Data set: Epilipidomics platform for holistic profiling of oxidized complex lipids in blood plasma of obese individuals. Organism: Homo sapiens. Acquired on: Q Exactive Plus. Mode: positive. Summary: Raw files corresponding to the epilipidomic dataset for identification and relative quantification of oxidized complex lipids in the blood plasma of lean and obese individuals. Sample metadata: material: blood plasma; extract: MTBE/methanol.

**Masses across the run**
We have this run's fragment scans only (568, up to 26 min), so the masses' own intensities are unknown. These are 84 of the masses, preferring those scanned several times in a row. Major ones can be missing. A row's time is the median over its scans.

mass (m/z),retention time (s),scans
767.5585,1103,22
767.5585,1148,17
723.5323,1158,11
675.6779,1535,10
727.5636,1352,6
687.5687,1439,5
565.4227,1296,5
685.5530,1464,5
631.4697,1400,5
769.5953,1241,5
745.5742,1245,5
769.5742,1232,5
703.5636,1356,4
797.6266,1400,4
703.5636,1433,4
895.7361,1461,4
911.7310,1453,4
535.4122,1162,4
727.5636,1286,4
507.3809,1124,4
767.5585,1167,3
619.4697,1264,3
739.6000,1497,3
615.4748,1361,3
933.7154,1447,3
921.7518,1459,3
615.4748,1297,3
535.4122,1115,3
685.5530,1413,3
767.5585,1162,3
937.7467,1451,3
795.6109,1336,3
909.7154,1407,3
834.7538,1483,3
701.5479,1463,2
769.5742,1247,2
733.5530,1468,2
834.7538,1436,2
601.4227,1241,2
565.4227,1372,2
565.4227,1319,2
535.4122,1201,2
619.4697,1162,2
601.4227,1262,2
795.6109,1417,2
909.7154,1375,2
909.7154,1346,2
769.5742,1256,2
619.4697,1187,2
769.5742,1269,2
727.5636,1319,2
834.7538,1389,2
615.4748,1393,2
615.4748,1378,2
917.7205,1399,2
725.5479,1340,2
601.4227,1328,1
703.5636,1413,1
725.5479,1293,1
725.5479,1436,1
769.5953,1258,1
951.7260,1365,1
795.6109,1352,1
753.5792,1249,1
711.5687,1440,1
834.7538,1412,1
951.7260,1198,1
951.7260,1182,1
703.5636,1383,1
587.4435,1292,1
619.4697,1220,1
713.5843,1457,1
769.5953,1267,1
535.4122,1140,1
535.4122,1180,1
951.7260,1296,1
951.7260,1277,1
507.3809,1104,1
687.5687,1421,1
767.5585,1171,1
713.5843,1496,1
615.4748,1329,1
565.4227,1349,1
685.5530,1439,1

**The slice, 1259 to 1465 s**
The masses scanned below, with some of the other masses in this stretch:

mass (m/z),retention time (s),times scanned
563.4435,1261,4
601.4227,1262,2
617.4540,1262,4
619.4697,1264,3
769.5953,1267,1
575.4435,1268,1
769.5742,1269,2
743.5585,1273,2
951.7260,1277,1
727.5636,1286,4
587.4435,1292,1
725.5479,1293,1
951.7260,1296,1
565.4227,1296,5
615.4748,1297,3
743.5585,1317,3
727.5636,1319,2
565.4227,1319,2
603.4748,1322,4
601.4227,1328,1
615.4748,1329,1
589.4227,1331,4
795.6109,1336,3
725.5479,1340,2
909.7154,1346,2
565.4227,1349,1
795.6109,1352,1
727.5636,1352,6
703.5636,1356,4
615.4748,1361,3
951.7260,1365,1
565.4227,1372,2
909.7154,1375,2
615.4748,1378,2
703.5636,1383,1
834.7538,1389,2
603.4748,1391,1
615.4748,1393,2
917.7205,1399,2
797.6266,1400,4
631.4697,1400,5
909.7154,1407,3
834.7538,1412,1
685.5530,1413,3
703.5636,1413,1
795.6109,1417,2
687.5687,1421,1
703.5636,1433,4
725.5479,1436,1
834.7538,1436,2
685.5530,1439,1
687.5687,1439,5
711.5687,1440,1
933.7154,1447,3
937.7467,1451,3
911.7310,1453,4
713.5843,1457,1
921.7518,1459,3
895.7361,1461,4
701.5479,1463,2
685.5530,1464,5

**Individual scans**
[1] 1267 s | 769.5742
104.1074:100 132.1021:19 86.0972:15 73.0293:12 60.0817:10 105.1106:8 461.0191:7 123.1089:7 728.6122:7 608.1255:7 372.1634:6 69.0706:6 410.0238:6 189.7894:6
Small ions: 132.1021 C6H14NO2+, 104.1074 C5H14NO+, 86.0972 C5H12N+, 69.0706 C5H9+. Possible markers: 104.1074 (choline), 86.0972 (leucine or isoleucine immonium). Formula: undetermined. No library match.

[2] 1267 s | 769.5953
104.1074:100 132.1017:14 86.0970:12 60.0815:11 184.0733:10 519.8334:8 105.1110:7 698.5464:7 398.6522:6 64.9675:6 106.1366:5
Small ions: 104.1074 C5H14NO+, 86.0970 C5H12N+, 60.0815 C3H10N+. Possible markers: 104.1074 (choline). Formula: undetermined. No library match.

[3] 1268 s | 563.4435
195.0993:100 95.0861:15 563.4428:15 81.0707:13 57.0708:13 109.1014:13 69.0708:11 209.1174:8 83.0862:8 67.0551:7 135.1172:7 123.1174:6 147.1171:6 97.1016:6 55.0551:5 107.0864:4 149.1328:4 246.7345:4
Ion formula probably C36H60NaO3+.
Chance of each structure for C36H60O3 [M+Na]+:
- CC(C)CCCC(C)C1CCC2C3CC=C4CC(OC(=O)CCCCCCCC=O)CCC4(C)C3CCC12C 34%
- CC(=O)CCCCCCC(=O)OC1CCC2(C)C(=CCC3C2CCC2(C)C(C(C)CCCC(C)C)CCC32)C1 7%
- none of these 59%
Peak formulas, by exact mass:
- 563.4428 = precursor
- 209.1174 = C12H17O3+
- 195.0993 = C9H16NaO3+
- 149.1328 = C11H17+
- 147.1171 = C11H15+
- 135.1172 = C10H15+
- 123.1174 = C9H15+
- 109.1014 = C8H13+
- 107.0864 = C8H11+
- 97.1016 = C7H13+
- 95.0861 = C7H11+
- 83.0862 = C6H11+
- 81.0707 = C6H9+
- 69.0708 = C5H9+
- 67.0551 = C5H7+
- 57.0708 = C4H9+
- 55.0551 = C4H7+

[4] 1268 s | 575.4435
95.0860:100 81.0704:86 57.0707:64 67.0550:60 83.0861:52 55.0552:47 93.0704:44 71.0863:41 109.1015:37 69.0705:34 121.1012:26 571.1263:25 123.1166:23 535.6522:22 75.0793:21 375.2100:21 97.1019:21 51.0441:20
Small ions: 109.1015 C8H13+, 97.1019 C7H13+, 95.0860 C7H11+, 93.0704 C7H9+, 83.0861 C6H11+, 81.0704 C6H9+, 69.0705 C5H9+. Formula: undetermined. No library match.

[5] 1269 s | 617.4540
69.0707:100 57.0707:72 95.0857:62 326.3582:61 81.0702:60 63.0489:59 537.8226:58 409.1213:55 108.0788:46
Ion formula probably C34H66O7P+. A better scan would help confirm this.
Peak formulas, by exact mass:
- 95.0857 = C7H11+
- 81.0702 = C6H9+
- 69.0707 = C5H9+
- 57.0707 = C4H9+

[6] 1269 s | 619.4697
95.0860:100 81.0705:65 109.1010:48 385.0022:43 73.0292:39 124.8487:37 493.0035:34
Tentatively the lipid PA O-31:1 (C34H67O7P, [M+H]+).
Peak formulas, by exact mass:
- 109.1010 = C8H13+
- 95.0860 = C7H11+
- 81.0705 = C6H9+
- 73.0292 = C3H5O2+

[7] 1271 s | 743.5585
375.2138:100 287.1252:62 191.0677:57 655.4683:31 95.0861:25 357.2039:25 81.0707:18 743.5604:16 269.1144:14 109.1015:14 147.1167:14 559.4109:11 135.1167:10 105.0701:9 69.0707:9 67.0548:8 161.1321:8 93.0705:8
Ion formula probably C47H76NaO5+.

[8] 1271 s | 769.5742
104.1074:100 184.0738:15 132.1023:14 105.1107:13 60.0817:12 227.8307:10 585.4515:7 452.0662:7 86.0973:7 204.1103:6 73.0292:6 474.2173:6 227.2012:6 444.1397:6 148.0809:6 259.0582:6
Small ions: 132.1023 C6H14NO2+, 104.1074 C5H14NO+. Possible markers: 104.1074 (choline). Formula: undetermined. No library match.

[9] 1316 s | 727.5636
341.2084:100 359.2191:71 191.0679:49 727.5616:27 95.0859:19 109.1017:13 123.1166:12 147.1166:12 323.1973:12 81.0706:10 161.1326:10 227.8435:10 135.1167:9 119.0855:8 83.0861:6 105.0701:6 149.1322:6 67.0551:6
Ion formula probably C47H76NaO4+.

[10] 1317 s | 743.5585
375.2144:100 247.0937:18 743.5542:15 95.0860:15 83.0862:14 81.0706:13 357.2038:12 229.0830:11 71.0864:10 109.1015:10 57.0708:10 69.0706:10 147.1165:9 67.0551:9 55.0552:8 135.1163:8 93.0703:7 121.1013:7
Small ions: 121.1013 C9H13+, 109.1015 C8H13+, 95.0860 C7H11+, 93.0703 C7H9+, 83.0862 C6H11+, 81.0706 C6H9+, 69.0706 C5H9+. Formula: undetermined. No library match.

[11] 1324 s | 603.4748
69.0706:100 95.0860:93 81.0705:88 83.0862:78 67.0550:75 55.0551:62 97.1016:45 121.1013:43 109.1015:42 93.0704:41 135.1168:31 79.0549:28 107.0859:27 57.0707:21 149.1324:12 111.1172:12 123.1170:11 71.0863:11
Small ions: 123.1170 C9H15+, 121.1013 C9H13+, 111.1172 C8H15+, 109.1015 C8H13+, 107.0859 C8H11+, 97.1016 C7H13+, 95.0860 C7H11+, 93.0704 C7H9+, 83.0862 C6H11+, 81.0705 C6H9+, 79.0549 C6H7+, 71.0863 C5H11+, 69.0706 C5H9+. Formula: undetermined. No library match.

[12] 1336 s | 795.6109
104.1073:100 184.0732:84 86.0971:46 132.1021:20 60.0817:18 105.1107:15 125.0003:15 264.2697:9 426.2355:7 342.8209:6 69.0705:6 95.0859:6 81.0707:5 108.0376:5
Small ions: 132.1021 C6H14NO2+, 104.1073 C5H14NO+, 95.0859 C7H11+, 86.0971 C5H12N+, 69.0705 C5H9+. Possible markers: 104.1073 (choline). Formula: undetermined. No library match.

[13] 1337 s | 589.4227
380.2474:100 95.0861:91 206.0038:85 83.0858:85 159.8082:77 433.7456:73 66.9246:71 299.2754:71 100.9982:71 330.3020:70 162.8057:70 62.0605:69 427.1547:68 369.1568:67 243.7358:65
Ion formula probably C32H62O7P+. A better scan would help confirm this.

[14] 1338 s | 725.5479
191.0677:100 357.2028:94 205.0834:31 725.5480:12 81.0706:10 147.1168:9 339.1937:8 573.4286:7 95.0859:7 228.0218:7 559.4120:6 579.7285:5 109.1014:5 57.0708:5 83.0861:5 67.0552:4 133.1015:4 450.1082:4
Small ions: 109.1014 C8H13+, 95.0859 C7H11+, 81.0706 C6H9+. Formula: undetermined. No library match.

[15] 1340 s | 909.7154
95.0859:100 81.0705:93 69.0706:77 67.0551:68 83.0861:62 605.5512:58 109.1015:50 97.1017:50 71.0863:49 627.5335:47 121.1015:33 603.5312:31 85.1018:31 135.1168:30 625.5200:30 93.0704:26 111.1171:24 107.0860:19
Ion formula probably C55H98NaO8+.
Peak formulas, by exact mass:
- 627.5335 = C39H72NaO4+
- 135.1168 = C10H15+
- 121.1015 = C9H13+
- 111.1171 = C8H15+
- 109.1015 = C8H13+
- 107.0860 = C8H11+
- 97.1017 = C7H13+
- 95.0859 = C7H11+
- 93.0704 = C7H9+
- 85.1018 = C6H13+
- 83.0861 = C6H11+
- 81.0705 = C6H9+
- 71.0863 = C5H11+
- 69.0706 = C5H9+
- 67.0551 = C5H7+

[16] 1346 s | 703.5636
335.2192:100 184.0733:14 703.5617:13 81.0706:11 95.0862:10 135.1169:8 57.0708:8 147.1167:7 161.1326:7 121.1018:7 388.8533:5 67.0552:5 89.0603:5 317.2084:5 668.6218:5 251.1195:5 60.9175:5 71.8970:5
Ion formula probably C45H76NaO4+.

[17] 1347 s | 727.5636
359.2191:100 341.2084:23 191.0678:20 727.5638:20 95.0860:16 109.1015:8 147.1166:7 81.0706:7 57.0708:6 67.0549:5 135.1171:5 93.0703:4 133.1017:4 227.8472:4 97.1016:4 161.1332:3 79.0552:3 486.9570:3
Ion formula probably C47H76NaO4+.

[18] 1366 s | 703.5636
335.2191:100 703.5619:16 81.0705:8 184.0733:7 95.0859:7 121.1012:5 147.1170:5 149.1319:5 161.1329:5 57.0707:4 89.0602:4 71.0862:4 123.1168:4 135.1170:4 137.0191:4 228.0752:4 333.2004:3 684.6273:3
Ion formula probably C45H76NaO4+.

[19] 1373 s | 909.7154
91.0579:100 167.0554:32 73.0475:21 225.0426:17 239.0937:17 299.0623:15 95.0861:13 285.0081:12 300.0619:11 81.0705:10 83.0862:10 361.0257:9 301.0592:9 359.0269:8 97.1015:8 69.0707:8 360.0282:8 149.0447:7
Small ions: 149.0447 C5H9O5+, 97.1015 C7H13+, 95.0861 C7H11+, 83.0862 C6H11+, 81.0705 C6H9+. Formula: undetermined. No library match.

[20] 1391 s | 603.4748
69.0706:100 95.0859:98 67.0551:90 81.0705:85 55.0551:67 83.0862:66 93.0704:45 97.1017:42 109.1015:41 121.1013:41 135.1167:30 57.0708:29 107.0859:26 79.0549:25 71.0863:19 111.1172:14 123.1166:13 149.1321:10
Small ions: 121.1013 C9H13+, 111.1172 C8H15+, 109.1015 C8H13+, 107.0859 C8H11+, 97.1017 C7H13+, 95.0859 C7H11+, 93.0704 C7H9+, 83.0862 C6H11+, 81.0705 C6H9+, 79.0549 C6H7+, 71.0863 C5H11+, 69.0706 C5H9+. Formula: undetermined. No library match.

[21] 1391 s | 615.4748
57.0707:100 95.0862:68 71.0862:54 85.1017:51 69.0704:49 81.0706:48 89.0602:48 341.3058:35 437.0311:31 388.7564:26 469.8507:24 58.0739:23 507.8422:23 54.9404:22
Small ions: 95.0862 C7H11+, 89.0602 C4H9O2+, 85.1017 C6H13+, 81.0706 C6H9+, 71.0862 C5H11+, 69.0704 C5H9+. Possible markers: 89.0602 (polyethylene glycol unit). Formula: undetermined. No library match.

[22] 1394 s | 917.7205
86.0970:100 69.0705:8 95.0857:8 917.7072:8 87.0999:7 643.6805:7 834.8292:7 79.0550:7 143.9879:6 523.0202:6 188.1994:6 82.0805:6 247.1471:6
Small ions: 95.0857 C7H11+, 86.0970 C5H12N+, 79.0550 C6H7+, 69.0705 C5H9+. Possible markers: 86.0970 (leucine or isoleucine immonium). Formula: undetermined. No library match.

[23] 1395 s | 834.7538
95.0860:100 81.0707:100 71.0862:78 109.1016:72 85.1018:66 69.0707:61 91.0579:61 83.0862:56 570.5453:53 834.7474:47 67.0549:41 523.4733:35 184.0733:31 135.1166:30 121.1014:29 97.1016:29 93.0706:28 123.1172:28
Small ions: 123.1172 C9H15+, 121.1014 C9H13+, 109.1016 C8H13+, 97.1016 C7H13+, 95.0860 C7H11+, 93.0706 C7H9+, 85.1018 C6H13+, 83.0862 C6H11+, 81.0707 C6H9+, 71.0862 C5H11+, 67.0549 C5H7+. Formula: undetermined. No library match.

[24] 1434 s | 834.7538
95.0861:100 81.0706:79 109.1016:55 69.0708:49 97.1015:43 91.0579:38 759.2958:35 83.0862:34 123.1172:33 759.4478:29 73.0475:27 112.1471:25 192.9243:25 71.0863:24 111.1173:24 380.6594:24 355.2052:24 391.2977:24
Ion formula probably C52H100NO6+.
Peak formulas, by exact mass:
- 123.1172 = C9H15+
- 111.1173 = C8H15+
- 109.1016 = C8H13+
- 97.1015 = C7H13+
- 95.0861 = C7H11+
- 83.0862 = C6H11+
- 81.0706 = C6H9+
- 71.0863 = C5H11+
- 69.0708 = C5H9+

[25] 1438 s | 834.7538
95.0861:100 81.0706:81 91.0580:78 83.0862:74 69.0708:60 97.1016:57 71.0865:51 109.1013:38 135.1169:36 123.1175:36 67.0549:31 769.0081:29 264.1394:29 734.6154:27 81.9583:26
Ion formula probably C52H100NO6+.
Peak formulas, by exact mass:
- 135.1169 = C10H15+
- 123.1175 = C9H15+
- 109.1013 = C8H13+
- 97.1016 = C7H13+
- 95.0861 = C7H11+
- 83.0862 = C6H11+
- 81.0706 = C6H9+
- 71.0865 = C5H11+
- 69.0708 = C5H9+
- 67.0549 = C5H7+

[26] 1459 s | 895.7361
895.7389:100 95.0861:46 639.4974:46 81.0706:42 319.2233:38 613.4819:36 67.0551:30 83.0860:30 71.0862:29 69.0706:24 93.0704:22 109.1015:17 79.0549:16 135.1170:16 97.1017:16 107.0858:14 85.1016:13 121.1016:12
Ion formula probably C55H100NaO7+.
Peak formulas, by exact mass:
- 895.7389 = precursor
- 639.4974 = C39H68NaO5+
- 613.4819 = C37H66NaO5+
- 135.1170 = C10H15+
- 121.1016 = C9H13+
- 109.1015 = C8H13+
- 107.0858 = C8H11+
- 97.1017 = C7H13+
- 95.0861 = C7H11+
- 93.0704 = C7H9+
- 85.1016 = C6H13+
- 83.0860 = C6H11+
- 81.0706 = C6H9+
- 79.0549 = C6H7+
- 71.0862 = C5H11+
- 69.0706 = C5H9+
- 67.0551 = C5H7+

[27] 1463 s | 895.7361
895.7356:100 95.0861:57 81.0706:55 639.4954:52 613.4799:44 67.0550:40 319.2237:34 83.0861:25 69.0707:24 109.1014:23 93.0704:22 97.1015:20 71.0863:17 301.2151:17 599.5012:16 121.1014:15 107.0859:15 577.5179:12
Ion formula probably C55H100NaO7+.
Peak formulas, by exact mass:
- 895.7356 = precursor
- 577.5179 = C35H70NaO4+
- 301.2151 = C18H30NaO2+
- 121.1014 = C9H13+
- 109.1014 = C8H13+
- 107.0859 = C8H11+
- 97.1015 = C7H13+
- 95.0861 = C7H11+
- 93.0704 = C7H9+
- 83.0861 = C6H11+
- 81.0706 = C6H9+
- 71.0863 = C5H11+
- 69.0707 = C5H9+
- 67.0550 = C5H7+

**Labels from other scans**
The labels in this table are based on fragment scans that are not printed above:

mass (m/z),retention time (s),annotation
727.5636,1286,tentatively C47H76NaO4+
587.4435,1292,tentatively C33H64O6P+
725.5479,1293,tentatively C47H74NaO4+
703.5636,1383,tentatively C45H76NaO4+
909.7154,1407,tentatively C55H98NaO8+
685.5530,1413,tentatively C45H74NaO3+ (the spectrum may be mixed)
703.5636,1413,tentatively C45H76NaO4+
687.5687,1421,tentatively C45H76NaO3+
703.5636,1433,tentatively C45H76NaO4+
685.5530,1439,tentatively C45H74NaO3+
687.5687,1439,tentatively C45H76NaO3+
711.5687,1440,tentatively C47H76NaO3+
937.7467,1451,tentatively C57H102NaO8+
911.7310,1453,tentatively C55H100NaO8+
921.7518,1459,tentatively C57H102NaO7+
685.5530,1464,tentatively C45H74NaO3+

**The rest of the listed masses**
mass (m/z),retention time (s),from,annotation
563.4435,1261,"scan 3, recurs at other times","tentatively C36H60NaO3+ (perhaps background, or a peak's tail)"
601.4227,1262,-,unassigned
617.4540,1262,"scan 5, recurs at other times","tentatively C34H66O7P+ (perhaps background, or a peak's tail)"
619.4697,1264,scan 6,"tentatively PA O-31:1, C34H67O7P [M+H]+"
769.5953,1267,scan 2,unassigned
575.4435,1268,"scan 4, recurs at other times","unassigned (perhaps background, or a peak's tail)"
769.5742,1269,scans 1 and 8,unassigned
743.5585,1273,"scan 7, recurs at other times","tentatively C47H76NaO5+ (perhaps background, or a peak's tail)"
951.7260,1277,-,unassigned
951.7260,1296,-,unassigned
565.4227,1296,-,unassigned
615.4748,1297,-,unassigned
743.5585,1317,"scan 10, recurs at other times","unassigned (perhaps background, or a peak's tail)"
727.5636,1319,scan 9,tentatively C47H76NaO4+
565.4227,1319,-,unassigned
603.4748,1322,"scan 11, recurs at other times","unassigned (perhaps background, or a peak's tail)"
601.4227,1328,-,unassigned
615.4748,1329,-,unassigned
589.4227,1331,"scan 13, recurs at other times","tentatively C32H62O7P+ (perhaps background, or a peak's tail)"
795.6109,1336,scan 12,unassigned
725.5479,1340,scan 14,unassigned
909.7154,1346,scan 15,tentatively C55H98NaO8+
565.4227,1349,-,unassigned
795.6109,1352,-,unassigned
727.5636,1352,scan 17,tentatively C47H76NaO4+
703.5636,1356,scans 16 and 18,tentatively C45H76NaO4+
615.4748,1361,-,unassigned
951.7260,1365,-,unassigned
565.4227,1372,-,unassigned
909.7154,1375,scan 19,unassigned
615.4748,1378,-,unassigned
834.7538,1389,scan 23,unassigned
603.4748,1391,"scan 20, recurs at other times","unassigned (perhaps background, or a peak's tail)"
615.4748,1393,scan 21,unassigned
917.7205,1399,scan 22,unassigned
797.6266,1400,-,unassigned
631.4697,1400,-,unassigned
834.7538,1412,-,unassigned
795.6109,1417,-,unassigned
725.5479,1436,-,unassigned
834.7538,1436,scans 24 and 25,tentatively C52H100NO6+
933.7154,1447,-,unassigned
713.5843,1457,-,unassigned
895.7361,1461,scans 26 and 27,tentatively C55H100NaO7+
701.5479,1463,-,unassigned